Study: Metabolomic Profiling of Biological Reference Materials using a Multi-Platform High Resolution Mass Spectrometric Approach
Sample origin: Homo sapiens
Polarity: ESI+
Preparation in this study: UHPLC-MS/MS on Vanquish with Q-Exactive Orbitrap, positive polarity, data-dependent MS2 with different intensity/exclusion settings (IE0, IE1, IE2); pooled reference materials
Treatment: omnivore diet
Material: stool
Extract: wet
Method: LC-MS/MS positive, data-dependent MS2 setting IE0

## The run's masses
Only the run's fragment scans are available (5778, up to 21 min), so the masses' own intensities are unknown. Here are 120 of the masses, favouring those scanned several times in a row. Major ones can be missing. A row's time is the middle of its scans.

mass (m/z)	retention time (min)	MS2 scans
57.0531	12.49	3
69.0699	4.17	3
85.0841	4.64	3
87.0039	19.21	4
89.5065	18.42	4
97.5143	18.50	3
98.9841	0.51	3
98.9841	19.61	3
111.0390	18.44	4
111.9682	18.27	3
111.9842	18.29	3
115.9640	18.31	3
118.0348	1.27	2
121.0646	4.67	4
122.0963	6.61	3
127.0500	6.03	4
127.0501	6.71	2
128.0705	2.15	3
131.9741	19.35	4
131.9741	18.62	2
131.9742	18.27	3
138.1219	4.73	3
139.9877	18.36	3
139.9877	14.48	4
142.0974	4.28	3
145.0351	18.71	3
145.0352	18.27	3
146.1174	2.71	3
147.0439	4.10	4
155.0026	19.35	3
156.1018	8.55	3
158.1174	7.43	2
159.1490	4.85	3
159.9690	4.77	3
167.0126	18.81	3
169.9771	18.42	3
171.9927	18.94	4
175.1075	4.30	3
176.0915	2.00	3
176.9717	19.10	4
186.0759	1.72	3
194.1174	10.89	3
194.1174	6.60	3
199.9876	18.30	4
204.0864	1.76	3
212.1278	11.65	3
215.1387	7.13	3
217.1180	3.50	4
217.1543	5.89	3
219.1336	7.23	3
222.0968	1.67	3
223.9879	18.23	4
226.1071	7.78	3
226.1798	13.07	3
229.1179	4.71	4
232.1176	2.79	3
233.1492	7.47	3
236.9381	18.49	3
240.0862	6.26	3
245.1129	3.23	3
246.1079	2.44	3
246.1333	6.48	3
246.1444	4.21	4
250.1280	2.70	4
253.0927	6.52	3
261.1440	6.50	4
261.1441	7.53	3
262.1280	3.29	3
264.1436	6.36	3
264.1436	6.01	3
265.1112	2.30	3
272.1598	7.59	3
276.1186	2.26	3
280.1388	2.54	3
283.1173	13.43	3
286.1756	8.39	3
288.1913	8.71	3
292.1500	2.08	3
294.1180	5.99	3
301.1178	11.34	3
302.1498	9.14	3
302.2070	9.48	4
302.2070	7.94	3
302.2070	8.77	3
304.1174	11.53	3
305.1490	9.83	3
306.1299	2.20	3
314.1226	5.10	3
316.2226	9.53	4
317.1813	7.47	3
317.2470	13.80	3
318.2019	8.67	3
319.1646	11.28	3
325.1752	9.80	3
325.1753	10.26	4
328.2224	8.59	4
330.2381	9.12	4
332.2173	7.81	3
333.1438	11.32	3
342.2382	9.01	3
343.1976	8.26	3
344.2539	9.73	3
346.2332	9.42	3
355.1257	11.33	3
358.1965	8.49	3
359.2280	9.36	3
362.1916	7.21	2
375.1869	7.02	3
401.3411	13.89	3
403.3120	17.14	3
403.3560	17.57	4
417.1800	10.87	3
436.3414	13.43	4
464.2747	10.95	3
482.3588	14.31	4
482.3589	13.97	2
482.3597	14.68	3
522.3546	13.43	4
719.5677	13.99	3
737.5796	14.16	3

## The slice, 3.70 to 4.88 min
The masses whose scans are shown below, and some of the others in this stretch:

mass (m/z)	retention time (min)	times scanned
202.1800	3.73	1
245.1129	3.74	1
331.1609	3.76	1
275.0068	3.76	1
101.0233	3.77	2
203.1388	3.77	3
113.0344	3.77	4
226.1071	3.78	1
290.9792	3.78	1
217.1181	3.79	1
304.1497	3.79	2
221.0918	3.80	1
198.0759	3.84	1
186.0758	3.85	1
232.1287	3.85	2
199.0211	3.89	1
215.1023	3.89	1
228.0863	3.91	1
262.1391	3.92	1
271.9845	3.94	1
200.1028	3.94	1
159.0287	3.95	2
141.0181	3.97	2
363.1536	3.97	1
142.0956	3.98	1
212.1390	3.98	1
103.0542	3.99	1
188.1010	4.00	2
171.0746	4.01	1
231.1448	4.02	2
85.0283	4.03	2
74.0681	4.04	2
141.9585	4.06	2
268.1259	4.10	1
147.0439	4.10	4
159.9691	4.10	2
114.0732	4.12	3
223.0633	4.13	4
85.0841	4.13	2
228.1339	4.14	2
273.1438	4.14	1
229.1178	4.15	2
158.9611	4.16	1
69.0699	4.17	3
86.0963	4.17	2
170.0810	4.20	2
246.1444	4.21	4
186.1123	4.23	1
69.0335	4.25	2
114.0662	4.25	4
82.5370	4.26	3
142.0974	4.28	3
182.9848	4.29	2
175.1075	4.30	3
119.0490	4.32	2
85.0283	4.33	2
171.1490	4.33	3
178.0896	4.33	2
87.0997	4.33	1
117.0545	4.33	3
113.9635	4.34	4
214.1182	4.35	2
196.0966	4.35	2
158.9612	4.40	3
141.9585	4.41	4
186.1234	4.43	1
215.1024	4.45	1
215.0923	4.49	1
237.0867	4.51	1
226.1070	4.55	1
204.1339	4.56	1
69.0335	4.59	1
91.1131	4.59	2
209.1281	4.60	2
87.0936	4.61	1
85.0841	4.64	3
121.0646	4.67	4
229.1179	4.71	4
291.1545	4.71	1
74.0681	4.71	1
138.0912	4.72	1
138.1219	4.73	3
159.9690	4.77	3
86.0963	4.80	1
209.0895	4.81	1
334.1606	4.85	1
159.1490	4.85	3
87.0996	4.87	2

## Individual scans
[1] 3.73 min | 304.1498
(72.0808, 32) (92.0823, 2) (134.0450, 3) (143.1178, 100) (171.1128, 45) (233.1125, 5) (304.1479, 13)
Likely formula C12H21N3O6 ([M+H]+, ion C12H22N3O6+). Estimated probability 1.00.
Structure candidates for C12H21N3O6 [M+H]+, most likely first: Val-Ala-Asp, CC(NC(=O)C(N)C(C)C)C(=O)NC(CC(=O)O)C(=O)O, p=8% | Ala-Val-Asp, CC(N)C(=O)NC(C(=O)NC(CC(=O)O)C(=O)O)C(C)C, p=3% | something else, p=89%
Peak assignments: 304.1479: C12H22N3O6+ precursor | 233.1125: C9H17N2O5+ (C3H5NO lost) | 171.1128: C8H15N2O2+ | 143.1178: C7H15N2O+ | 72.0808: C4H10N+

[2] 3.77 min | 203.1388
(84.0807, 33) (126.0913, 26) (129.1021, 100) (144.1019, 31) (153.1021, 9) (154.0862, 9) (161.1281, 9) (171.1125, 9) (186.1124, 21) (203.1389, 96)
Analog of N-alpha-acetyllysine (CC(O)=NC(CCCCN)C(=O)O); mass difference +14.0157, +CH2. So [M+H]+ of C9H18N2O3. The link is tentative.
Peak assignments: 203.1389: C9H19N2O3+ precursor | 186.1124: C9H16NO3+ (NH3 lost) | 171.1125: C8H15N2O2+ (CH4O lost) | 161.1281: C7H17N2O2+ (C2H2O lost) | 154.0862: C8H12NO2+ | 153.1021: C8H13N2O+ | 144.1019: C7H14NO2+ (C2H5NO lost) | 129.1021: C6H13N2O+ (C3H6O2 lost) | 126.0913: C7H12NO+ (C2H7NO2 lost) | 84.0807: C5H10N+

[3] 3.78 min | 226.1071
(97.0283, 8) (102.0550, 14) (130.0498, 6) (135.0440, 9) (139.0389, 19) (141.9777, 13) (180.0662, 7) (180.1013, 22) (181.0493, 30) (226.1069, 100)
Likely formula C11H15NO4 ([M+H]+, ion C11H16NO4+). Estimated probability 0.97. Likely class: Carboxylic acids and derivatives.
Peak assignments: 226.1069: C11H16NO4+ precursor | 181.0493: C9H9O4+ (C2H7N lost) | 180.1013: C10H14NO2+ (CH2O2 lost) | 180.0662: C9H10NO3+ (C2H6O lost) | 139.0389: C7H7O3+ (C4H9NO lost) | 135.0440: C8H7O2+ (C3H9NO2 lost) | 130.0498: C5H8NO3+ (C6H8O lost) | 102.0550: C4H8NO2+ | 97.0283: C5H5O2+

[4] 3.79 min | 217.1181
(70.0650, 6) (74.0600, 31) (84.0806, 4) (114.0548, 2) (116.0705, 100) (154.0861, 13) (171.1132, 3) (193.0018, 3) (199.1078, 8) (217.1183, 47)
C9H16N2O4, [M+H]+: H-thr-pro-oh or an isomer (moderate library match). CC(O)C(N)C(=O)N1CCCC1C(=O)O. (Organic acids and derivatives / Carboxylic acids and derivatives).
Peak assignments: 217.1183: C9H17N2O4+ precursor | 199.1078: C9H15N2O3+ (H2O lost) | 171.1132: C8H15N2O2+ (CH2O2 lost) | 154.0861: C8H12NO2+ (CH5NO2 lost) | 116.0705: C5H10NO2+ | 114.0548: C5H8NO2+ | 84.0806: C5H10N+ | 74.0600: C3H8NO+ | 70.0650: C4H8N+

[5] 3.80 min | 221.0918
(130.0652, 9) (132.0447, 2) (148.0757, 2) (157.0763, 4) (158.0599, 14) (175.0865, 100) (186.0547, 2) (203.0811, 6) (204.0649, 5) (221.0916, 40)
Likely formula C11H12N2O3 ([M+H]+, ion C11H13N2O3+). Estimated probability 0.97. Likely class: Indoles and derivatives.
Structure candidates for C11H12N2O3 [M+H]+, most likely first: Oxindolylalanine, NC(CC1C(=O)Nc2ccccc21)C(=O)O, p=38% | O=C(O)C1CC2c3ccccc3NOC2N1, p=4% | 2-(3-amino-2-oxo-3,4-dihydro-1H-quinolin-4-yl)acetic acid, NC1C(=O)Nc2ccccc2C1CC(=O)O, p=4% | O=C(O)C1CC2(O)c3ccccc3NC2N1, p=3% | something else, p=51%
Peak assignments: 221.0916: C11H13N2O3+ precursor | 204.0649: C11H10NO3+ (NH3 lost) | 203.0811: C11H11N2O2+ (H2O lost) | 175.0865: C10H11N2O+ (CH2O2 lost) | 158.0599: C10H8NO+ (CH5NO2 lost) | 130.0652: C9H8N+ (C2H5NO3 lost)

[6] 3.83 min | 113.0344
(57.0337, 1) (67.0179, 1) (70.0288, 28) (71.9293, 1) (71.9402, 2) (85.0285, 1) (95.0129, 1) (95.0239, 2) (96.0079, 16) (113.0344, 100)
Ion formula C4H5N2O2+; adduct and structure open. Estimated probability 1.00. Likely class: Diazines.
Peak assignments: 113.0344: C4H5N2O2+ precursor | 96.0079: C4H2NO2+ (NH3 lost) | 95.0239: C4H3N2O+ (H2O lost) | 70.0288: C3H4NO+ (HNCO lost)

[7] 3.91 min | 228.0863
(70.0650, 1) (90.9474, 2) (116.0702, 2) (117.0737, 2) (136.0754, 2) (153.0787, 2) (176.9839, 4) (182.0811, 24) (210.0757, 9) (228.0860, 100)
Likely formula C10H13NO5 ([M+H]+, ion C10H14NO5+). Estimated probability 0.83. Likely class: Carboxylic acids and derivatives.
Peak assignments: 228.0860: C10H14NO5+ precursor | 210.0757: C10H12NO4+ (H2O lost) | 182.0811: C9H12NO3+ (CH2O2 lost) | 136.0754: C8H10NO+ (C2H4O4 lost) | 116.0702: C5H10NO2+ | 70.0650: C4H8N+

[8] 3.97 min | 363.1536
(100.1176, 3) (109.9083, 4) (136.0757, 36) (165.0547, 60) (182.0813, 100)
Ion formula C18H23N2O6+; adduct and structure open. Estimated probability 1.00.
Peak assignments: 182.0813: C9H12NO3+ | 165.0547: C9H9O3+ | 136.0757: C8H10NO+

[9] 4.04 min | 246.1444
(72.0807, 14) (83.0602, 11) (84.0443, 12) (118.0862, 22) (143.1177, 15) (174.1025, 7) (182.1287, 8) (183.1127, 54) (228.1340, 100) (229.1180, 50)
Likely formula C10H19N3O4 ([M+H]+, ion C10H20N3O4+). Estimated probability 0.97.
Structure candidates for C10H19N3O4 [M+H]+, most likely first: Glutaminyl-Valine, CC(C)C(NC(=O)C(N)CCC(N)=O)C(=O)O, p=45% | something else, p=55%
Peak assignments: 229.1180: C10H17N2O4+ (NH3 lost) | 228.1340: C10H18N3O3+ (H2O lost) | 183.1127: C9H15N2O2+ (CH5NO2 lost) | 182.1287: C9H16N3O+ (CH2O2 + H2O lost) | 174.1025: C10H12N3+ | 143.1177: C7H15N2O+ | 118.0862: C5H12NO2+ | 84.0443: C4H6NO+ | 83.0602: C4H7N2+ | 72.0807: C4H10N+

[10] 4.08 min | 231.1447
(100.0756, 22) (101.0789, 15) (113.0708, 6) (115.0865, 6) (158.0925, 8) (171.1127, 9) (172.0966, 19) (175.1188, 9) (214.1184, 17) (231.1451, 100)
Likely formula C9H18N4O3 ([M+H]+, ion C9H19N4O3+). Estimated probability 0.98. Likely class: Carboxylic acids and derivatives.
Peak assignments: 231.1451: C9H19N4O3+ precursor | 214.1184: C9H16N3O3+ (NH3 lost) | 175.1188: C6H15N4O2+ (C3H4O lost) | 172.0966: C8H14NO3+ (CH5N3 lost) | 171.1127: C8H15N2O2+ (CH4N2O lost) | 158.0925: C6H12N3O2+ (C3H7NO lost) | 115.0865: C5H11N2O+ | 113.0708: C5H9N2O+ | 100.0756: C5H10NO+

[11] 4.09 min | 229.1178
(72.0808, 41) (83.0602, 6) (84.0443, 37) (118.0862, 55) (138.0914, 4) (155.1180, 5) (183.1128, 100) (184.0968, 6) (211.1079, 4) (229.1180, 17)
Comes out with scan 9, and together they fit one molecule, C10H19N3O4, as [M+H]+ there and [M+H-NH3]+ here. So this ion is probably C10H17N2O4+.
Peak assignments: 229.1180: C10H17N2O4+ precursor | 211.1079: C10H15N2O3+ (H2O lost) | 184.0968: C9H14NO3+ (CH3NO lost) | 183.1128: C9H15N2O2+ (CH2O2 lost) | 155.1180: C8H15N2O+ (C2H2O3 lost) | 118.0862: C5H12NO2+ | 84.0443: C4H6NO+ | 83.0602: C4H7N2+ | 72.0808: C4H10N+

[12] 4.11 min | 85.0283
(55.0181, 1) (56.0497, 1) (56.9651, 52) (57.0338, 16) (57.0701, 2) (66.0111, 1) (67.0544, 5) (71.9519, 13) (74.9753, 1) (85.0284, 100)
Likely formula C4H4O2 ([M+H]+, ion C4H5O2+).

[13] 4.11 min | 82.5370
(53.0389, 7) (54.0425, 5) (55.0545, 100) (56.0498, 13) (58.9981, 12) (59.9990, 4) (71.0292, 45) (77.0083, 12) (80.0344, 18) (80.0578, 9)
No confident match or formula.

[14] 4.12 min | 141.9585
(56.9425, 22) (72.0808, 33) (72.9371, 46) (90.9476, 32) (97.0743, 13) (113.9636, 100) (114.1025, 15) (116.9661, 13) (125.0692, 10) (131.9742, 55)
Likely inorganic or metal-containing ion. Estimated probability 0.80.

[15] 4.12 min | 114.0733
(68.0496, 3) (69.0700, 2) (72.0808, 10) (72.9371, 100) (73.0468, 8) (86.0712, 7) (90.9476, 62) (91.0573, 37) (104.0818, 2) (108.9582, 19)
No confident match or formula.

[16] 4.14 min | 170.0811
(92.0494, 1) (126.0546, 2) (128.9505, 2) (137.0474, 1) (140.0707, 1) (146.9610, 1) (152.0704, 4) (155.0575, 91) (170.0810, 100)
Likely formula C8H11NO3 ([M+H]+, ion C8H12NO3+). Estimated probability 0.76.
Peak assignments: 170.0810: C8H12NO3+ precursor | 155.0575: C7H9NO3+• | 152.0704: C8H10NO2+ (H2O lost)

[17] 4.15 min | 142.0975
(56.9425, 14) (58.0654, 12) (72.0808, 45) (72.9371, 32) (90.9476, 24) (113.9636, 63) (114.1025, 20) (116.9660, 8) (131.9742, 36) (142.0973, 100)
Likely inorganic or metal-containing ion. Estimated probability 0.80.

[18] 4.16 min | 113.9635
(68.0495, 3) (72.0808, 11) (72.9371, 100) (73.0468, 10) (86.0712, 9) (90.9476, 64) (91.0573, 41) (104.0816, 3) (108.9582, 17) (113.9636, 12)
Probably not a sample metabolite as such: iron adduct ion, FeC2H4NO+. Estimated probability 0.97.

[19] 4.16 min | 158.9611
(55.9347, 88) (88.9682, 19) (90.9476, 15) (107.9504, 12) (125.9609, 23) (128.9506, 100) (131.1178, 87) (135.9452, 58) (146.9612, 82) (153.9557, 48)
Likely inorganic or metal-containing ion. Estimated probability 0.80.

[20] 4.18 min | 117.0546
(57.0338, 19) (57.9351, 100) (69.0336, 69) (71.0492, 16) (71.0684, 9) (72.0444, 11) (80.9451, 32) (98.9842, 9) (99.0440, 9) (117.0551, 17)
Likely formula C5H8O3 ([M+H]+, ion C5H9O3+).

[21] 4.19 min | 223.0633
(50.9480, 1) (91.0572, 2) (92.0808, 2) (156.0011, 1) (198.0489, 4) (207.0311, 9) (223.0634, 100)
Likely siloxane background ion. Estimated probability 0.95.

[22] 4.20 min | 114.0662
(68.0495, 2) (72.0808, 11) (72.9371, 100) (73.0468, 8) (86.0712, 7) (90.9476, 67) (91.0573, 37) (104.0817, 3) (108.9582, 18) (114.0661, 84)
Ion formula C4H8N3O+; adduct and structure open. This scan alone may not settle the call. Some main peaks are unassigned, so the spectrum may be mixed.

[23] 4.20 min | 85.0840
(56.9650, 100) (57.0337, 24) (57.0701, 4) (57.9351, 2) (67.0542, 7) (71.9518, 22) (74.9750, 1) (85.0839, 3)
Ion formula C5H10N+; adduct and structure open. What was isolated is the M+1 isotope of that ion.

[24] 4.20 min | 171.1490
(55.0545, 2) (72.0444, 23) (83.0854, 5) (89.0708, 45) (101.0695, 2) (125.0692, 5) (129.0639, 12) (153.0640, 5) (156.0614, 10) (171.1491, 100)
Likely formula C9H18N2O ([M+H]+, ion C9H19N2O+). This scan alone may not settle the call. Estimated probability 0.91.
Peak assignments: 171.1491: C9H19N2O+ precursor | 89.0708: C3H9N2O+ (C6H10 lost) | 83.0854: C6H11+ (C3H8N2O lost) | 72.0444: C3H6NO+ (C6H13N lost) | 55.0545: C4H7+

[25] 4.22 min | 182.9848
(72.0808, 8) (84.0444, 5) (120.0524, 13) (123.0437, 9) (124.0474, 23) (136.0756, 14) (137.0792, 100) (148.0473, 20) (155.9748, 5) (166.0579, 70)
Not annotated.

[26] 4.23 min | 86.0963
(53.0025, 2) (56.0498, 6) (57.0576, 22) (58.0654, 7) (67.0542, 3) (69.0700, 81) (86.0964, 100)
Likely formula C5H11N ([M+H]+, ion C5H12N+). Estimated probability 0.82.
Peak assignments: 86.0964: C5H12N+ precursor | 69.0700: C5H9+ (NH3 lost) | 58.0654: C3H8N+ (C2H4 lost) | 56.0498: C3H6N+ (C2H6 lost)

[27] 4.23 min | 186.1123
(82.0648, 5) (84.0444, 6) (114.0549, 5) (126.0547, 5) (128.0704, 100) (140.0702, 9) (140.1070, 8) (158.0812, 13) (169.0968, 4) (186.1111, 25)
Ion formula C9H16NO3+; adduct and structure open. Estimated probability 1.00. Likely class: Carboxylic acids and derivatives.
Peak assignments: 186.1111: C9H16NO3+ precursor | 158.0812: C7H12NO3+ (C2H4 lost) | 140.1070: C8H14NO+ (CH2O2 lost) | 140.0702: C7H10NO2+ (C2H6O lost) | 128.0704: C6H10NO2+ (C3H6O lost) | 126.0547: C6H8NO2+ (C3H8O lost) | 114.0549: C5H8NO2+ (C4H8O lost) | 84.0444: C4H6NO+ | 82.0648: C5H8N+

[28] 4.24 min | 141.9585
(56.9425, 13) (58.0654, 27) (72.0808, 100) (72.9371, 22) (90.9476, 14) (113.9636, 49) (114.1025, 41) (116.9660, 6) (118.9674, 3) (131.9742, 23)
Likely inorganic or metal-containing ion. Estimated probability 0.80.

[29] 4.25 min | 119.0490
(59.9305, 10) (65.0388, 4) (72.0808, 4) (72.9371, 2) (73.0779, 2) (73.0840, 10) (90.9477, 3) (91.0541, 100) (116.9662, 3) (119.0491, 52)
Ion formula C8H7O+; adduct and structure open. Possibly formed in the source. Estimated probability 1.00.
Peak assignments: 119.0491: C8H7O+ precursor | 91.0541: C7H7+ (CO lost) | 65.0388: C5H5+ (C3H2O lost)

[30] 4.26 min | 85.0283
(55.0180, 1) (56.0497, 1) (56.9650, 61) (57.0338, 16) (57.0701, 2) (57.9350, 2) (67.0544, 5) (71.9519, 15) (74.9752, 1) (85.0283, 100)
Likely formula C4H4O2 ([M+H]+, ion C4H5O2+).

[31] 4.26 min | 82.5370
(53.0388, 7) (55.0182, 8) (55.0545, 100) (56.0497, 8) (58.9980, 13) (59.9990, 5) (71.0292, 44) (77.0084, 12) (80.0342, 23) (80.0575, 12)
Unassigned.

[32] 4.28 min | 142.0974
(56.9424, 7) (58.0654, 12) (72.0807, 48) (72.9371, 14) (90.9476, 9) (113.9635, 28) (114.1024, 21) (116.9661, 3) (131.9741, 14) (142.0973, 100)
Likely inorganic or metal-containing ion. This scan alone may not settle the call. Estimated probability 0.78.

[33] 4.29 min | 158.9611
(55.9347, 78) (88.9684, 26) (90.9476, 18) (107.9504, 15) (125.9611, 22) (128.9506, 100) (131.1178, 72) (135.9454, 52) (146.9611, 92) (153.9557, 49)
Likely inorganic or metal-containing ion. Estimated probability 0.80.

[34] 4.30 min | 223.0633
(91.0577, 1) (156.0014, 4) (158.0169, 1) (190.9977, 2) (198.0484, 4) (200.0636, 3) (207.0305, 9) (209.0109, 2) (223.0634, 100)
Likely siloxane background ion. Estimated probability 0.95.

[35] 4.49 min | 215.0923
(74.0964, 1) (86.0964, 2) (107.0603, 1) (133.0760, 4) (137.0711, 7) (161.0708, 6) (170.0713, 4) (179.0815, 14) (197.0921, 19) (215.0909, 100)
Precursor loses CH3NO to 170.0713. Fragments with one fitting formula: 170.0713 C10H8N3+, 137.0711 C7H9N2O+, 133.0760 C8H9N2+, 107.0603 C6H7N2+.

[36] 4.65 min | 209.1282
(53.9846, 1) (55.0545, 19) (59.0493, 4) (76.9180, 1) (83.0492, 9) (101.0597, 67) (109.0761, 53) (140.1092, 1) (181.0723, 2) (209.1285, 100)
Tentative composition C11H17N2O2+. Estimated probability 0.82.
Peak assignments: 209.1285: C11H17N2O2+ precursor | 109.0761: C6H9N2+ | 101.0597: C5H9O2+ | 83.0492: C5H7O+ | 59.0493: C3H7O+ | 55.0545: C4H7+

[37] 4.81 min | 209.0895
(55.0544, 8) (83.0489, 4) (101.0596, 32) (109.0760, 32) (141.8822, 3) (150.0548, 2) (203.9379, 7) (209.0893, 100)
Tentative composition C8H14N2NaO3+. This ion alone may not settle the call. Estimated probability 0.80.
Peak assignments: 209.0893: C8H14N2NaO3+ precursor | 150.0548: C8H8NO2+ | 109.0760: C6H9N2+ | 101.0596: C5H9O2+ | 83.0489: C5H7O+ | 55.0544: C4H7+

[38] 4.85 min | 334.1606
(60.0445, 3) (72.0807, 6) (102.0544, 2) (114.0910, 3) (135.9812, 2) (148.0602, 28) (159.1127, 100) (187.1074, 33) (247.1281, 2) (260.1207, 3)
Tentatively Ser-Val-Glu, CC(C)C(NC(=O)C(N)CO)C(=O)NC(CCC(=O)O)C(=O)O or a related isomer (C13H23N3O7, [M+H]+). Estimated probability 0.52. Likely class: Polypeptides.
Structure candidates for C13H23N3O7 [M+H]+, most likely first: Ser-Val-Glu, CC(C)C(NC(=O)C(N)CO)C(=O)NC(CCC(=O)O)C(=O)O, p=33% | Val-Ser-Glu, CC(C)C(N)C(=O)NC(CO)C(=O)NC(CCC(=O)O)C(=O)O, p=3% | something else, p=64%
Peak assignments: 187.1074: C8H15N2O3+ | 159.1127: C7H15N2O2+ | 148.0602: C5H10NO4+ | 72.0807: C4H10N+

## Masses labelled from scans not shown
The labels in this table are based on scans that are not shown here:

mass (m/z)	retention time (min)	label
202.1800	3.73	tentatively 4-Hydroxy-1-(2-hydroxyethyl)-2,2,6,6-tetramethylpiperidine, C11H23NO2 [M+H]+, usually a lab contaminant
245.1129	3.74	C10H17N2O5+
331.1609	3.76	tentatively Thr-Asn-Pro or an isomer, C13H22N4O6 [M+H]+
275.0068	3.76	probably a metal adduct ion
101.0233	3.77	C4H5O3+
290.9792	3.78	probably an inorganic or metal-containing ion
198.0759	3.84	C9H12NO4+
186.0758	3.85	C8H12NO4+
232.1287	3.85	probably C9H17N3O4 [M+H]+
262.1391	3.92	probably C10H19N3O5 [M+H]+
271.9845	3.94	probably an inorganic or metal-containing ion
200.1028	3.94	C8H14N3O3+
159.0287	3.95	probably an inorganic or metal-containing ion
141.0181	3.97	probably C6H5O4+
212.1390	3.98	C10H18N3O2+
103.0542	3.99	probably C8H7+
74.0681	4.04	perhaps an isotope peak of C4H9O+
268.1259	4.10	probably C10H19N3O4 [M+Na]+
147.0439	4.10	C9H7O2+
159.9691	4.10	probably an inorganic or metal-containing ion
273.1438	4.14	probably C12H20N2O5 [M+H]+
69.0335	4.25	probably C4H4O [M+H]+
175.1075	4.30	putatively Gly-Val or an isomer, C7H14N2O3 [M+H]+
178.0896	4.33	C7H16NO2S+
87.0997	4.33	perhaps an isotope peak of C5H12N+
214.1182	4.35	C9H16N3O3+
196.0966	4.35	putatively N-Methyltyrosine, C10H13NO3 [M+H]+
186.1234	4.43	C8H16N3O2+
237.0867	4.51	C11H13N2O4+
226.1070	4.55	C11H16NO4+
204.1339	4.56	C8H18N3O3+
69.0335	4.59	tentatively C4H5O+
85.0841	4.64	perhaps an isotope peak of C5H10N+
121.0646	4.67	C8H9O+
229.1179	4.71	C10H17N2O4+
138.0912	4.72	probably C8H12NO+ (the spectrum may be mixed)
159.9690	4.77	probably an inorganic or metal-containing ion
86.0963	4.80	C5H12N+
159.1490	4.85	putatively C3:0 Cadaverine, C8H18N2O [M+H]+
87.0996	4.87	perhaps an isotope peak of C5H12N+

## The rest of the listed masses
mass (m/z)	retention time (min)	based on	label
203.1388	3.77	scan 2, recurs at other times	probably C9H18N2O3 [M+H]+ (perhaps background, or a peak's tail)
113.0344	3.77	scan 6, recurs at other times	C4H5N2O2+ (perhaps background, or a peak's tail)
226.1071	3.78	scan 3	probably C11H15NO4 [M+H]+
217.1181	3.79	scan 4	tentatively H-thr-pro-oh or an isomer, C9H16N2O4 [M+H]+
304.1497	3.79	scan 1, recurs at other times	probably C12H21N3O6 [M+H]+ (perhaps background, or a peak's tail)
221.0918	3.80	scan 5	probably C11H12N2O3 [M+H]+
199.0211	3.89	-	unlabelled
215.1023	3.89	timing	probably [M+H-NH3]+ of the molecule that gives 232.1287 (C9H17N3O4)
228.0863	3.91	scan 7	probably C10H13NO5 [M+H]+
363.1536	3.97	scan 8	C18H23N2O6+
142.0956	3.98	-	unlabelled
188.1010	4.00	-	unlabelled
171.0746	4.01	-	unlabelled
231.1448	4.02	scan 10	probably C9H18N4O3 [M+H]+
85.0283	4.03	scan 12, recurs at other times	probably C4H4O2 [M+H]+ (perhaps background, or a peak's tail)
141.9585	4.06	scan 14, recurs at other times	probably an inorganic or metal-containing ion (perhaps background, or a peak's tail)
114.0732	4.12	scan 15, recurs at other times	unlabelled (perhaps background, or a peak's tail)
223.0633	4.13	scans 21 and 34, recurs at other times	probably a siloxane background ion (perhaps background, or a peak's tail)
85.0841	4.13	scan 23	perhaps an isotope peak of C5H10N+
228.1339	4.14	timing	probably [M+H-H2O]+ of the molecule that gives 246.1444 (C10H19N3O4)
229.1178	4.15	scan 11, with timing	probably [M+H-NH3]+ of the molecule that gives 246.1444 (C10H19N3O4)
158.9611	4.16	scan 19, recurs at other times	probably an inorganic or metal-containing ion (perhaps background, or a peak's tail)
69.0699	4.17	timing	probably [M+H-NH3]+ of the molecule that gives 86.0963 (C5H11N)
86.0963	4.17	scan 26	probably C5H11N [M+H]+
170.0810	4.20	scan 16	probably C8H11NO3 [M+H]+
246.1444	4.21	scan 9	probably C10H19N3O4 [M+H]+
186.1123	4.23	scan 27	C9H16NO3+
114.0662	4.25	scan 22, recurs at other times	probably C4H8N3O+ (the spectrum may be mixed) (perhaps background, or a peak's tail)
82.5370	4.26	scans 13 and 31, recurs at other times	unlabelled (perhaps background, or a peak's tail)
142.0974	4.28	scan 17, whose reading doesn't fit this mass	unlabelled
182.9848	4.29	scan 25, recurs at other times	unlabelled (perhaps background, or a peak's tail)
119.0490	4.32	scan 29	C8H7O+
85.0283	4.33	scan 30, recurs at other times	probably C4H4O2 [M+H]+ (perhaps background, or a peak's tail)
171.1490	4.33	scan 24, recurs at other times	probably C9H18N2O [M+H]+ (perhaps background, or a peak's tail)
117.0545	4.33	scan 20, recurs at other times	probably C5H8O3 [M+H]+ (perhaps background, or a peak's tail)
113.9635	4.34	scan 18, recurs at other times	probably an iron adduct ion (perhaps background, or a peak's tail)
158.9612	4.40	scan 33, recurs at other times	probably an inorganic or metal-containing ion (perhaps background, or a peak's tail)
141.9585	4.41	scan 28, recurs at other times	probably an inorganic or metal-containing ion (perhaps background, or a peak's tail)
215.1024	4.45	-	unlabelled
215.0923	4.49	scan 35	unlabelled
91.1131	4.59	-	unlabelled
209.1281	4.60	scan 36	tentatively C11H17N2O2+
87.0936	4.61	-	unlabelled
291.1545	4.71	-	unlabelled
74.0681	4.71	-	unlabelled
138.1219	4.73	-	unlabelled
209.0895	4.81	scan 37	tentatively C8H14N2NaO3+
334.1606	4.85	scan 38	tentatively Ser-Val-Glu or an isomer, C13H23N3O7 [M+H]+

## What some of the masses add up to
- At 3.85 min, 2 masses probably come from one molecule, C9H17N3O4: 232.1287 [M+H]+ and 215.1023 [M+H-NH3]+.
- At 4.17 min, 2 masses probably come from one molecule, C5H11N: 86.0963 [M+H]+ and 69.0699 [M+H-NH3]+.
- At 4.21 min, 3 masses probably come from one molecule, C10H19N3O4: 246.1444 [M+H]+, 228.1339 [M+H-H2O]+ and 229.1178 [M+H-NH3]+.